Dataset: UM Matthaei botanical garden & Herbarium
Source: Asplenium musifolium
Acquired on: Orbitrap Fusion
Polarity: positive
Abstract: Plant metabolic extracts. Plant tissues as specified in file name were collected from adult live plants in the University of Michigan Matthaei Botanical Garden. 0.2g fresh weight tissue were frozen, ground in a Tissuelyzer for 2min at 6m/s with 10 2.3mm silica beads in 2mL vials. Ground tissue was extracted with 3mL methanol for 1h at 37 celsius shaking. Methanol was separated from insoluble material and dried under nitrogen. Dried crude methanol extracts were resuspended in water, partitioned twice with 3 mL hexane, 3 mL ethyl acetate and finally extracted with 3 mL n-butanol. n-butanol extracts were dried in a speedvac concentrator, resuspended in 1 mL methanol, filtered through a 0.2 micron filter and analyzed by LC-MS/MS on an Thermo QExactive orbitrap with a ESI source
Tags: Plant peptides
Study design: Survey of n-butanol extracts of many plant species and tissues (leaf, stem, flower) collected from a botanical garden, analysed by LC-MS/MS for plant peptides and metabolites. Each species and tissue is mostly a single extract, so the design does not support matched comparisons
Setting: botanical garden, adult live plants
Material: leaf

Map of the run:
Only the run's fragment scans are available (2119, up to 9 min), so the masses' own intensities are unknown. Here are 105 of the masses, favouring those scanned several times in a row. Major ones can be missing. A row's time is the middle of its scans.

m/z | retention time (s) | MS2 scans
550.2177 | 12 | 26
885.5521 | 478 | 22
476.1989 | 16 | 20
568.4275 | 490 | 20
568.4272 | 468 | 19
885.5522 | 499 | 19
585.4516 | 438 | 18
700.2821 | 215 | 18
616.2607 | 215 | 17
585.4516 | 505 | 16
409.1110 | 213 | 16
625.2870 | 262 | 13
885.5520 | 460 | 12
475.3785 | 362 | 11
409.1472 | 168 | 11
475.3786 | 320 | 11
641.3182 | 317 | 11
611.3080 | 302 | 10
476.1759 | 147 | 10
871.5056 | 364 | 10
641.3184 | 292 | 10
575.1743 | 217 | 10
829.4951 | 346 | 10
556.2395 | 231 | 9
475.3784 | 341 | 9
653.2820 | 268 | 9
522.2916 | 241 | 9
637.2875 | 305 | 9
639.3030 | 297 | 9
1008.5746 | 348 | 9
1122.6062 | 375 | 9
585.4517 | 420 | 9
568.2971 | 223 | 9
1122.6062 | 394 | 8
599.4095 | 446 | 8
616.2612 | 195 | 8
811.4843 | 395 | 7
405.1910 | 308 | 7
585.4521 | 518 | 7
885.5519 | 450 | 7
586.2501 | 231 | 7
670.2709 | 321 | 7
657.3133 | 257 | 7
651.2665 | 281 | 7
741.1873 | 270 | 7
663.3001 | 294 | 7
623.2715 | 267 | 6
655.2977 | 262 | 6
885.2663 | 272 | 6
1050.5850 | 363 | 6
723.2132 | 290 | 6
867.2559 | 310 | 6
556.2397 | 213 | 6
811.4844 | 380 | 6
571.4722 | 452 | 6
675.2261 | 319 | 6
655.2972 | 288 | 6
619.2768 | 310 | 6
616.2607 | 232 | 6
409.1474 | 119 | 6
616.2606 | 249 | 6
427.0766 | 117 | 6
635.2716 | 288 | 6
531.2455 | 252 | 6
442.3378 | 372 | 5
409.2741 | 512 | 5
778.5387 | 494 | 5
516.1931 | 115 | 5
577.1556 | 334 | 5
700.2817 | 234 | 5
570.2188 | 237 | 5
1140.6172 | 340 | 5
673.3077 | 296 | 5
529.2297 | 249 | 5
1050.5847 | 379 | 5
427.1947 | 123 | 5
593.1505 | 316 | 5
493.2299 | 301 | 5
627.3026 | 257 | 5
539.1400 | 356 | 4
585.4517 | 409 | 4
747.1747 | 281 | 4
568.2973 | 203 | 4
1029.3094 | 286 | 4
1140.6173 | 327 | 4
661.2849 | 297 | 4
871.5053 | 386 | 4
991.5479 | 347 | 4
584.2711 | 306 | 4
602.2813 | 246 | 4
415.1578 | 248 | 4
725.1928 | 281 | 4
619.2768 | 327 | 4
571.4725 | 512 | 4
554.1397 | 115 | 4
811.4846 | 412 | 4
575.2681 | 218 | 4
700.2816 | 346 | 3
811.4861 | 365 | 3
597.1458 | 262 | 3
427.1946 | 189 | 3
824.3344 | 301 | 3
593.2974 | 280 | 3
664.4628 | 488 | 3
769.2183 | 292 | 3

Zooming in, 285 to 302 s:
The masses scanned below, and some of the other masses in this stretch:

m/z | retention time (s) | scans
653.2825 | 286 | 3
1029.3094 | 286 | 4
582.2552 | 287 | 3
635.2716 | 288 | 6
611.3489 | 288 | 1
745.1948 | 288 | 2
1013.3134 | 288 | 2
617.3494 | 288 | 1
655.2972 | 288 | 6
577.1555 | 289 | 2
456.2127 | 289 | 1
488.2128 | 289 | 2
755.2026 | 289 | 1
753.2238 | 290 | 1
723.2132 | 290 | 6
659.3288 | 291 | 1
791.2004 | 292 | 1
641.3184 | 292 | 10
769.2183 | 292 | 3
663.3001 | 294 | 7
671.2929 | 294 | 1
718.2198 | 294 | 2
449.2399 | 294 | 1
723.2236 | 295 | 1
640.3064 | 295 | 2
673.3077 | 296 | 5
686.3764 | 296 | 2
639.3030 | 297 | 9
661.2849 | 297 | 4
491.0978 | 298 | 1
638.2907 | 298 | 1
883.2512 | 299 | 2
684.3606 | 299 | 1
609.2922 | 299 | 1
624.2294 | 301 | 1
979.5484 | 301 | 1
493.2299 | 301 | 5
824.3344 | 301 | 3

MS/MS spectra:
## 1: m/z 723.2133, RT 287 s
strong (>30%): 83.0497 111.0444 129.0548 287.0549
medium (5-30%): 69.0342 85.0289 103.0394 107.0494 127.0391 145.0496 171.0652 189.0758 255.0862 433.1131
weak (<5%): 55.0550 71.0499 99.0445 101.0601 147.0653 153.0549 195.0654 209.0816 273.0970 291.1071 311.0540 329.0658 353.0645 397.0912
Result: Likely formula C33H38O18 ([M+H]+, ion C33H39O18+). Confidence 0.97. Class: Flavonoids.
Peaks: 433.1131: C21H21O10+; 329.0658: C17H13O7+; 287.0549: C15H11O6+; 255.0862: C12H15O6+; 195.0654: C10H11O4+; 189.0758: C8H13O5+; 171.0652: C8H11O4+; 145.0496: C6H9O4+; 129.0548: C6H9O3+; 127.0391: C6H7O3+; 111.0444: C6H7O2+; 107.0494: C7H7O+; 103.0394: C4H7O3+; 85.0289: C4H5O2+; 83.0497: C5H7O+; 69.0342: C4H5O+
Structure candidates for C33H38O18 [M+H]+, most likely first: CC1OC(Oc2cc(O)c3c(=O)c(OC4OC(C)C(OC(=O)CC(C)(O)CC(=O)O)C(O)C4O)c(-c4ccc(O)cc4)oc3c2)C(O)C(O)C1O (in silico) (0.19); none of these (0.81)

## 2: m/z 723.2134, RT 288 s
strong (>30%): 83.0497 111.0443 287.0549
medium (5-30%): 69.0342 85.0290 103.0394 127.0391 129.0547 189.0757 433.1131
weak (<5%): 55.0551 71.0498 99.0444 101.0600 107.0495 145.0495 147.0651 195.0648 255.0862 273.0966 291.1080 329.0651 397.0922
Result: Likely formula C33H38O18 ([M+H]+, ion C33H39O18+). Confidence 0.98. Class: Flavonoids.
Peaks: 433.1131: C21H21O10+; 287.0549: C15H11O6+; 189.0757: C8H13O5+; 145.0495: C6H9O4+; 129.0547: C6H9O3+; 127.0391: C6H7O3+; 111.0443: C6H7O2+; 103.0394: C4H7O3+; 85.0290: C4H5O2+; 83.0497: C5H7O+; 69.0342: C4H5O+
Structure candidates for C33H38O18 [M+H]+, most likely first: CC1OC(Oc2cc(O)c3c(=O)c(OC4OC(C)C(OC(=O)CC(C)(O)CC(=O)O)C(O)C4O)c(-c4ccc(O)cc4)oc3c2)C(O)C(O)C1O (in silico) (0.19); none of these (0.81)

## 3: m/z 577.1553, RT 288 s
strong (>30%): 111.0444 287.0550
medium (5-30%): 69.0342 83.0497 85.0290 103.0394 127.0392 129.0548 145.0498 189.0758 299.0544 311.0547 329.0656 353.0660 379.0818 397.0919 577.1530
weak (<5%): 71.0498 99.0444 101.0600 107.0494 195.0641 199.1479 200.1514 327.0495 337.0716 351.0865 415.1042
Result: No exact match. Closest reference: Kaempferol-3-O-glucosyl(1-2)rhamnoside, CC1OC(Oc2c(-c3ccc(O)cc3)oc3cc(O)cc(O)c3c2=O)C(OC2OC(CO)C(O)C(O)C2O)C(O)C1O ([M+H]+ 595.1657), shifted by -18.0106 (-H2O). Ion formula C27H29O14+. The scaffold is a hypothesis.
Peaks: 577.1530: C27H29O14+ (precursor); 397.0919: C21H17O8+ loss of C6H12O6; 379.0818: C21H15O7+ loss of C6H14O7; 353.0660: C19H13O7+; 329.0656: C17H13O7+; 311.0547: C17H11O6+; 299.0544: C16H11O6+; 287.0550: C15H11O6+; 145.0498: C6H9O4+; 129.0548: C6H9O3+; 127.0392: C6H7O3+; 111.0444: C6H7O2+; 85.0290: C4H5O2+; 83.0497: C5H7O+; 71.0498: C4H7O+; 69.0342: C4H5O+

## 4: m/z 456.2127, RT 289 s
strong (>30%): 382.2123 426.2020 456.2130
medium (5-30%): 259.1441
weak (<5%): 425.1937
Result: Ion formula C24H30N3O6+; adduct and structure open. This scan alone may not settle the call. Confidence 0.94.
Peaks: 456.2130: C24H30N3O6+ (precursor); 426.2020: C23H28N3O5+ loss of CH2O; 382.2123: C22H28N3O3+ loss of C2H2O3; 259.1441: C15H19N2O2+ loss of C9H11NO4

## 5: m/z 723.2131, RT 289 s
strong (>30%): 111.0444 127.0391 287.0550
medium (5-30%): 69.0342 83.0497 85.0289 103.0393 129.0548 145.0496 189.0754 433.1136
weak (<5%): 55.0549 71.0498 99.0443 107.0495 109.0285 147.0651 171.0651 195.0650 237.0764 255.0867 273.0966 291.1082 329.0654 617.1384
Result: Likely formula C33H38O18 ([M+H]+, ion C33H39O18+). Confidence 0.98. Class: Flavonoids.
Peaks: 433.1136: C21H21O10+; 287.0550: C15H11O6+; 189.0754: C8H13O5+; 145.0496: C6H9O4+; 129.0548: C6H9O3+; 127.0391: C6H7O3+; 111.0444: C6H7O2+; 109.0285: C6H5O2+; 103.0393: C4H7O3+; 99.0443: C5H7O2+; 85.0289: C4H5O2+; 83.0497: C5H7O+; 69.0342: C4H5O+
Structure candidates for C33H38O18 [M+H]+, most likely first: CC1OC(Oc2cc(O)c3c(=O)c(OC4OC(C)C(OC(=O)CC(C)(O)CC(=O)O)C(O)C4O)c(-c4ccc(O)cc4)oc3c2)C(O)C(O)C1O (in silico) (0.19); none of these (0.81)

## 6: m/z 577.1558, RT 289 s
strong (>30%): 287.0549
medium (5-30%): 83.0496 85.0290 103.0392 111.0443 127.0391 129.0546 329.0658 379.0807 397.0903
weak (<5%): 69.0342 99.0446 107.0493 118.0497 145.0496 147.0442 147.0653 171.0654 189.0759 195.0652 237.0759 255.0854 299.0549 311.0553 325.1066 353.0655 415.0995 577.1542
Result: Likely formula C27H28O14 ([M+H]+, ion C27H29O14+). Confidence 0.98. Class: Flavonoids.
Peaks: 577.1542: C27H29O14+ (precursor); 379.0807: C21H15O7+ loss of C6H14O7; 329.0658: C17H13O7+; 299.0549: C16H11O6+; 287.0549: C15H11O6+; 189.0759: C8H13O5+; 129.0546: C6H9O3+; 127.0391: C6H7O3+; 111.0443: C6H7O2+; 103.0392: C4H7O3+; 85.0290: C4H5O2+; 83.0496: C5H7O+
Structure candidates for C27H28O14 [M+H]+, most likely first: CC1OC(Oc2c(-c3ccc(O)cc3)oc3cc(O)cc(O)c3c2=O)C(O)C(O)C1OC(=O)CC(C)(O)CC(=O)O (in silico) (0.12); CC1OC(Oc2c(-c3ccc(O)cc3)oc3cc(O)cc(O)c3c2=O)C(OC(=O)CC(C)(O)CC(=O)O)C(O)C1O (in silico) (0.03); none of these (0.85)

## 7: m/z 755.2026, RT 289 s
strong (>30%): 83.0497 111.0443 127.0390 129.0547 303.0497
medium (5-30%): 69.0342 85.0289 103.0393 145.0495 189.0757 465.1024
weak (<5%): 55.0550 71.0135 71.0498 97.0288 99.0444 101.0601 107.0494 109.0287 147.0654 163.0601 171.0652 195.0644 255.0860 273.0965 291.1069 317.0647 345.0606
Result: Ion formula C33H39O20+; adduct and structure open. Confidence 0.99. Class: Flavonoids.
Peaks: 465.1024: C21H21O12+; 303.0497: C15H11O7+; 189.0757: C8H13O5+; 145.0495: C6H9O4+; 129.0547: C6H9O3+; 127.0390: C6H7O3+; 111.0443: C6H7O2+; 103.0393: C4H7O3+; 85.0289: C4H5O2+; 83.0497: C5H7O+; 69.0342: C4H5O+

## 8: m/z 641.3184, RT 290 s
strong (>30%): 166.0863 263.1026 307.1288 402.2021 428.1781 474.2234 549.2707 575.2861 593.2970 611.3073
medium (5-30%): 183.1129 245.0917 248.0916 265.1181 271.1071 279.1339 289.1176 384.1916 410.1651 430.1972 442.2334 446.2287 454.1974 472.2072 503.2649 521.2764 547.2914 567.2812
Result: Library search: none. Ranked ion formulas (unconfirmed): C33H45N4O9+, score 0.39. Neutral losses: CH2O to 611.3073.

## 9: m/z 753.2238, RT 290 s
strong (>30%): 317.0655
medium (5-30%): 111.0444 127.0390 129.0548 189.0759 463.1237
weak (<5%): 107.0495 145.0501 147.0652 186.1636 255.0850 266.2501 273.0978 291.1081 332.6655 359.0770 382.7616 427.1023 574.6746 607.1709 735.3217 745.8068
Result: Likely formula C34H40O19 ([M+H]+, ion C34H41O19+). Confidence 0.93. Class: Flavonoids.
Peaks: 463.1237: C22H23O11+; 317.0655: C16H13O7+; 189.0759: C8H13O5+; 129.0548: C6H9O3+; 127.0390: C6H7O3+; 111.0444: C6H7O2+

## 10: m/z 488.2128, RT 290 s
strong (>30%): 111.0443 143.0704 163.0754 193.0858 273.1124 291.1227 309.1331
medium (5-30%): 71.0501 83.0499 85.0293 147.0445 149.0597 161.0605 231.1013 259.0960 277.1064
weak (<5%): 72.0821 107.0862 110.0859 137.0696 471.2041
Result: Likely formula C22H30O11 ([M+NH4]+, ion C22H34NO11+). Confidence 0.99.
Peaks: 309.1331: C16H21O6+ loss of C6H13NO5; 291.1227: C16H19O5+ loss of C6H15NO6; 277.1064: C15H17O5+; 259.0960: C15H15O4+; 231.1013: C14H15O3+; 193.0858: C11H13O3+; 163.0754: C10H11O2+; 161.0605: C10H9O2+; 149.0597: C9H9O2+; 147.0445: C9H7O2+; 143.0704: C7H11O3+; 111.0443: C6H7O2+; 85.0293: C4H5O2+; 83.0499: C5H7O+; 71.0501: C4H7O+

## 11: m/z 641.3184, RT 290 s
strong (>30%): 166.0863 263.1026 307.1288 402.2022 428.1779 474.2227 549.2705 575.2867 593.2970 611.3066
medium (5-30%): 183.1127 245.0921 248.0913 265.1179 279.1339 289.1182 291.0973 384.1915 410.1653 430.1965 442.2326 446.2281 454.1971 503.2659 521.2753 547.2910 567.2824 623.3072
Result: Tentative composition C32H49O13+. This scan alone may not settle the call.

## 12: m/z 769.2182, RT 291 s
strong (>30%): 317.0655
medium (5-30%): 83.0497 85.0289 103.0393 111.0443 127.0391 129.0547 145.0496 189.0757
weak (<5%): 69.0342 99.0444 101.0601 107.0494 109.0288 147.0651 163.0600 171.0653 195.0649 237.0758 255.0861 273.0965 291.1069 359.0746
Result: Ion formula C34H41O20+; adduct and structure open. Confidence 0.98.
Peaks: 317.0655: C16H13O7+; 255.0861: C12H15O6+; 189.0757: C8H13O5+; 171.0653: C8H11O4+; 145.0496: C6H9O4+; 129.0547: C6H9O3+; 127.0391: C6H7O3+; 111.0443: C6H7O2+; 103.0393: C4H7O3+; 85.0289: C4H5O2+; 83.0497: C5H7O+

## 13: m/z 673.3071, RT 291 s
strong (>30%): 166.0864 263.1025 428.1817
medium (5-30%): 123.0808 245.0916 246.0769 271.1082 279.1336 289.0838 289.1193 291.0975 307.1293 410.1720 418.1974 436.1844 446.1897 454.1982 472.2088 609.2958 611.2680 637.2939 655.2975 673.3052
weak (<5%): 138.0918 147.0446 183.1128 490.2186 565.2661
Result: Ion formula C32H49O15+; adduct and structure open. This scan alone may not settle the call. Some main peaks are unassigned, so the spectrum may be mixed.

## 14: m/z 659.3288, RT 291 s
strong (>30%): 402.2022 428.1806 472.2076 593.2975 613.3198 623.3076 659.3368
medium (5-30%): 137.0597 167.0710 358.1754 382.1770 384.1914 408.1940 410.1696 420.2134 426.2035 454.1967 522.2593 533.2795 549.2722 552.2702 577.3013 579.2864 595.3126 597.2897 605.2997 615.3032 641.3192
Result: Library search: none. No formula scored well. Neutral losses: H2O to 641.3192, 2 H2O to 623.3076, CH2O2 + H2O to 595.3126.

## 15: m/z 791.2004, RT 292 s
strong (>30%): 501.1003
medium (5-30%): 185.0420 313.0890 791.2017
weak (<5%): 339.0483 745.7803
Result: Ion formula C34H40NaO20+; adduct and structure open. Confidence 0.97. Class: Flavonoids.
Peaks: 791.2017: C34H40NaO20+ (precursor); 501.1003: C22H22NaO12+; 313.0890: C12H18NaO8+; 185.0420: C6H10NaO5+

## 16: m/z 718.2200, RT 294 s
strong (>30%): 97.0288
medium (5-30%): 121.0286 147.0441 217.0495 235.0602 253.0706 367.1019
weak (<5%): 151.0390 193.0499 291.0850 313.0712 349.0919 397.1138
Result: Likely formula C30H36O19 ([M+NH4]+, ion C30H40NO19+). Confidence 0.97. Class: Organooxygen compounds.
Peaks: 367.1019: C17H19O9+; 253.0706: C12H13O6+; 235.0602: C12H11O5+; 217.0495: C12H9O4+; 147.0441: C9H7O2+; 121.0286: C7H5O2+; 97.0288: C5H5O2+

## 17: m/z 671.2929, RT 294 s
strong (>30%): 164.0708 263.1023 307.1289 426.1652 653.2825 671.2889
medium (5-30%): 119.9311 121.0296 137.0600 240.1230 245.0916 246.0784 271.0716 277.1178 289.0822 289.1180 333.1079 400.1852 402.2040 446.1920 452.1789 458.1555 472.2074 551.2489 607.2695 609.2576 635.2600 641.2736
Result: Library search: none. Ranked ion formulas (unconfirmed): C33H43N4O11+, score 0.32. Neutral losses: H2O to 653.2825. Small ions: 137.0600 C8H9O2+.

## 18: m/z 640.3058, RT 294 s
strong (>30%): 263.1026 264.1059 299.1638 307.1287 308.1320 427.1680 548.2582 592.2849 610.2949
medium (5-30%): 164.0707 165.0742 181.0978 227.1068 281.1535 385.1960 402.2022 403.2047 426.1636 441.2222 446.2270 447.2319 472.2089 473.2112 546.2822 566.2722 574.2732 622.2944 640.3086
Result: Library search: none. Ranked ion formulas (unconfirmed): C34H46N3O7S+, score 0.12. Neutral losses: H2O to 622.2944, CH2O to 610.2949.

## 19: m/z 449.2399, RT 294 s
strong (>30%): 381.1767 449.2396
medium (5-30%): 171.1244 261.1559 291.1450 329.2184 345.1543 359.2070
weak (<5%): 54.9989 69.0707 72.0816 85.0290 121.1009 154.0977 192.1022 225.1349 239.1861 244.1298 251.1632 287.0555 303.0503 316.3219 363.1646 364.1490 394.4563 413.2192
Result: Tentative composition C22H33N4O6+. Confidence 0.82.
Peaks: 449.2396: C22H33N4O6+ (precursor); 413.2192: C22H29N4O4+ loss of 2 H2O; 381.1767: C17H25N4O6+ loss of C5H8; 329.2184: C15H29N4O4+ loss of C7H4O2; 291.1450: C14H19N4O3+ loss of C8H14O3; 261.1559: C10H21N4O4+ loss of C12H12O2; 244.1298: C10H18N3O4+; 239.1861: C12H23N4O+; 225.1349: C10H17N4O2+; 192.1022: C11H14NO2+; 171.1244: C7H15N4O+; 154.0977: C7H12N3O+; 72.0816: C4H10N+; 69.0707: C5H9+

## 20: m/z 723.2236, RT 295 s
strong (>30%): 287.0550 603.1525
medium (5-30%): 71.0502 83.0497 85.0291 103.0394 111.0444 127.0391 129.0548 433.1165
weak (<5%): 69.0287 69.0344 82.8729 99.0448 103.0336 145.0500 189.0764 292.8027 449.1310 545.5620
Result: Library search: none. No formula scored well. Small ions: 129.0548 C6H9O3+, 127.0391 C6H7O3+, 111.0444 C6H7O2+, 103.0394 C4H7O3+.

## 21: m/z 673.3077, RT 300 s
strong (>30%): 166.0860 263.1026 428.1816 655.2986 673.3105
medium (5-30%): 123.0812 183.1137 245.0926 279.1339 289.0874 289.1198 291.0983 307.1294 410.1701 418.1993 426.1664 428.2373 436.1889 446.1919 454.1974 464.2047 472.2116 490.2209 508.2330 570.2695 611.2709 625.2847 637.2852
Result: Ion formula C32H49O15+; adduct and structure open. This scan alone may not settle the call. Some main peaks are unassigned, so the spectrum may be mixed.

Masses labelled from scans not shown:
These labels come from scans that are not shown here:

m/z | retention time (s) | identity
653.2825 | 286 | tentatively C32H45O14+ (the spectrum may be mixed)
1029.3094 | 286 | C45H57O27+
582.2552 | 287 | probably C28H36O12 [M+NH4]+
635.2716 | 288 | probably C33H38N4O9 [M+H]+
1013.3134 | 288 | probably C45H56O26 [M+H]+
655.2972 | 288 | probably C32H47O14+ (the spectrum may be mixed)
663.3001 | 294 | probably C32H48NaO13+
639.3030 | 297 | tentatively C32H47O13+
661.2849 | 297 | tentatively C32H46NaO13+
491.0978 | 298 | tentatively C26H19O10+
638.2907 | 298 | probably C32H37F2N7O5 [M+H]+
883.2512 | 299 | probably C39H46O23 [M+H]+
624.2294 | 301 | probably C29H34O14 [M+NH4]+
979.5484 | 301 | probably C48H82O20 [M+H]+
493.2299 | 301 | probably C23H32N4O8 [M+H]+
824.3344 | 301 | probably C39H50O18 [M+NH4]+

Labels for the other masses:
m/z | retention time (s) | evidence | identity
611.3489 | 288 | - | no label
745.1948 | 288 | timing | probably [M+Na]+ of the molecule that gives 723.2132 (C33H38O18)
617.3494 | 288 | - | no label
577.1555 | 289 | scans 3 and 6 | probably C27H28O14 [M+H]+
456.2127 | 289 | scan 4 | probably C24H30N3O6+
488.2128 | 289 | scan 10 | probably C22H30O11 [M+NH4]+
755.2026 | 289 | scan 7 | C33H39O20+
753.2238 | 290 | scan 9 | probably C34H40O19 [M+H]+
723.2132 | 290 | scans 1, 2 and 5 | probably C33H38O18 [M+H]+
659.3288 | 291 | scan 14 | no label
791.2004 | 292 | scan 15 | C34H40NaO20+
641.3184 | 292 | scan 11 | tentatively C32H49O13+
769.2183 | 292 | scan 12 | C34H41O20+
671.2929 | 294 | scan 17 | no label
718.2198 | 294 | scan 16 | probably C30H36O19 [M+NH4]+
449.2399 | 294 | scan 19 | tentatively C22H33N4O6+
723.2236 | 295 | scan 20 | no label
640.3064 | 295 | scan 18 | no label
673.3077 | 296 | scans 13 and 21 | probably C32H49O15+ (the spectrum may be mixed)
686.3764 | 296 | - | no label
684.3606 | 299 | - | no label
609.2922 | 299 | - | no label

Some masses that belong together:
- At 290 s, 2 masses probably come from one molecule, C33H38O18: 723.2132 [M+H]+ and 745.1948 [M+Na]+.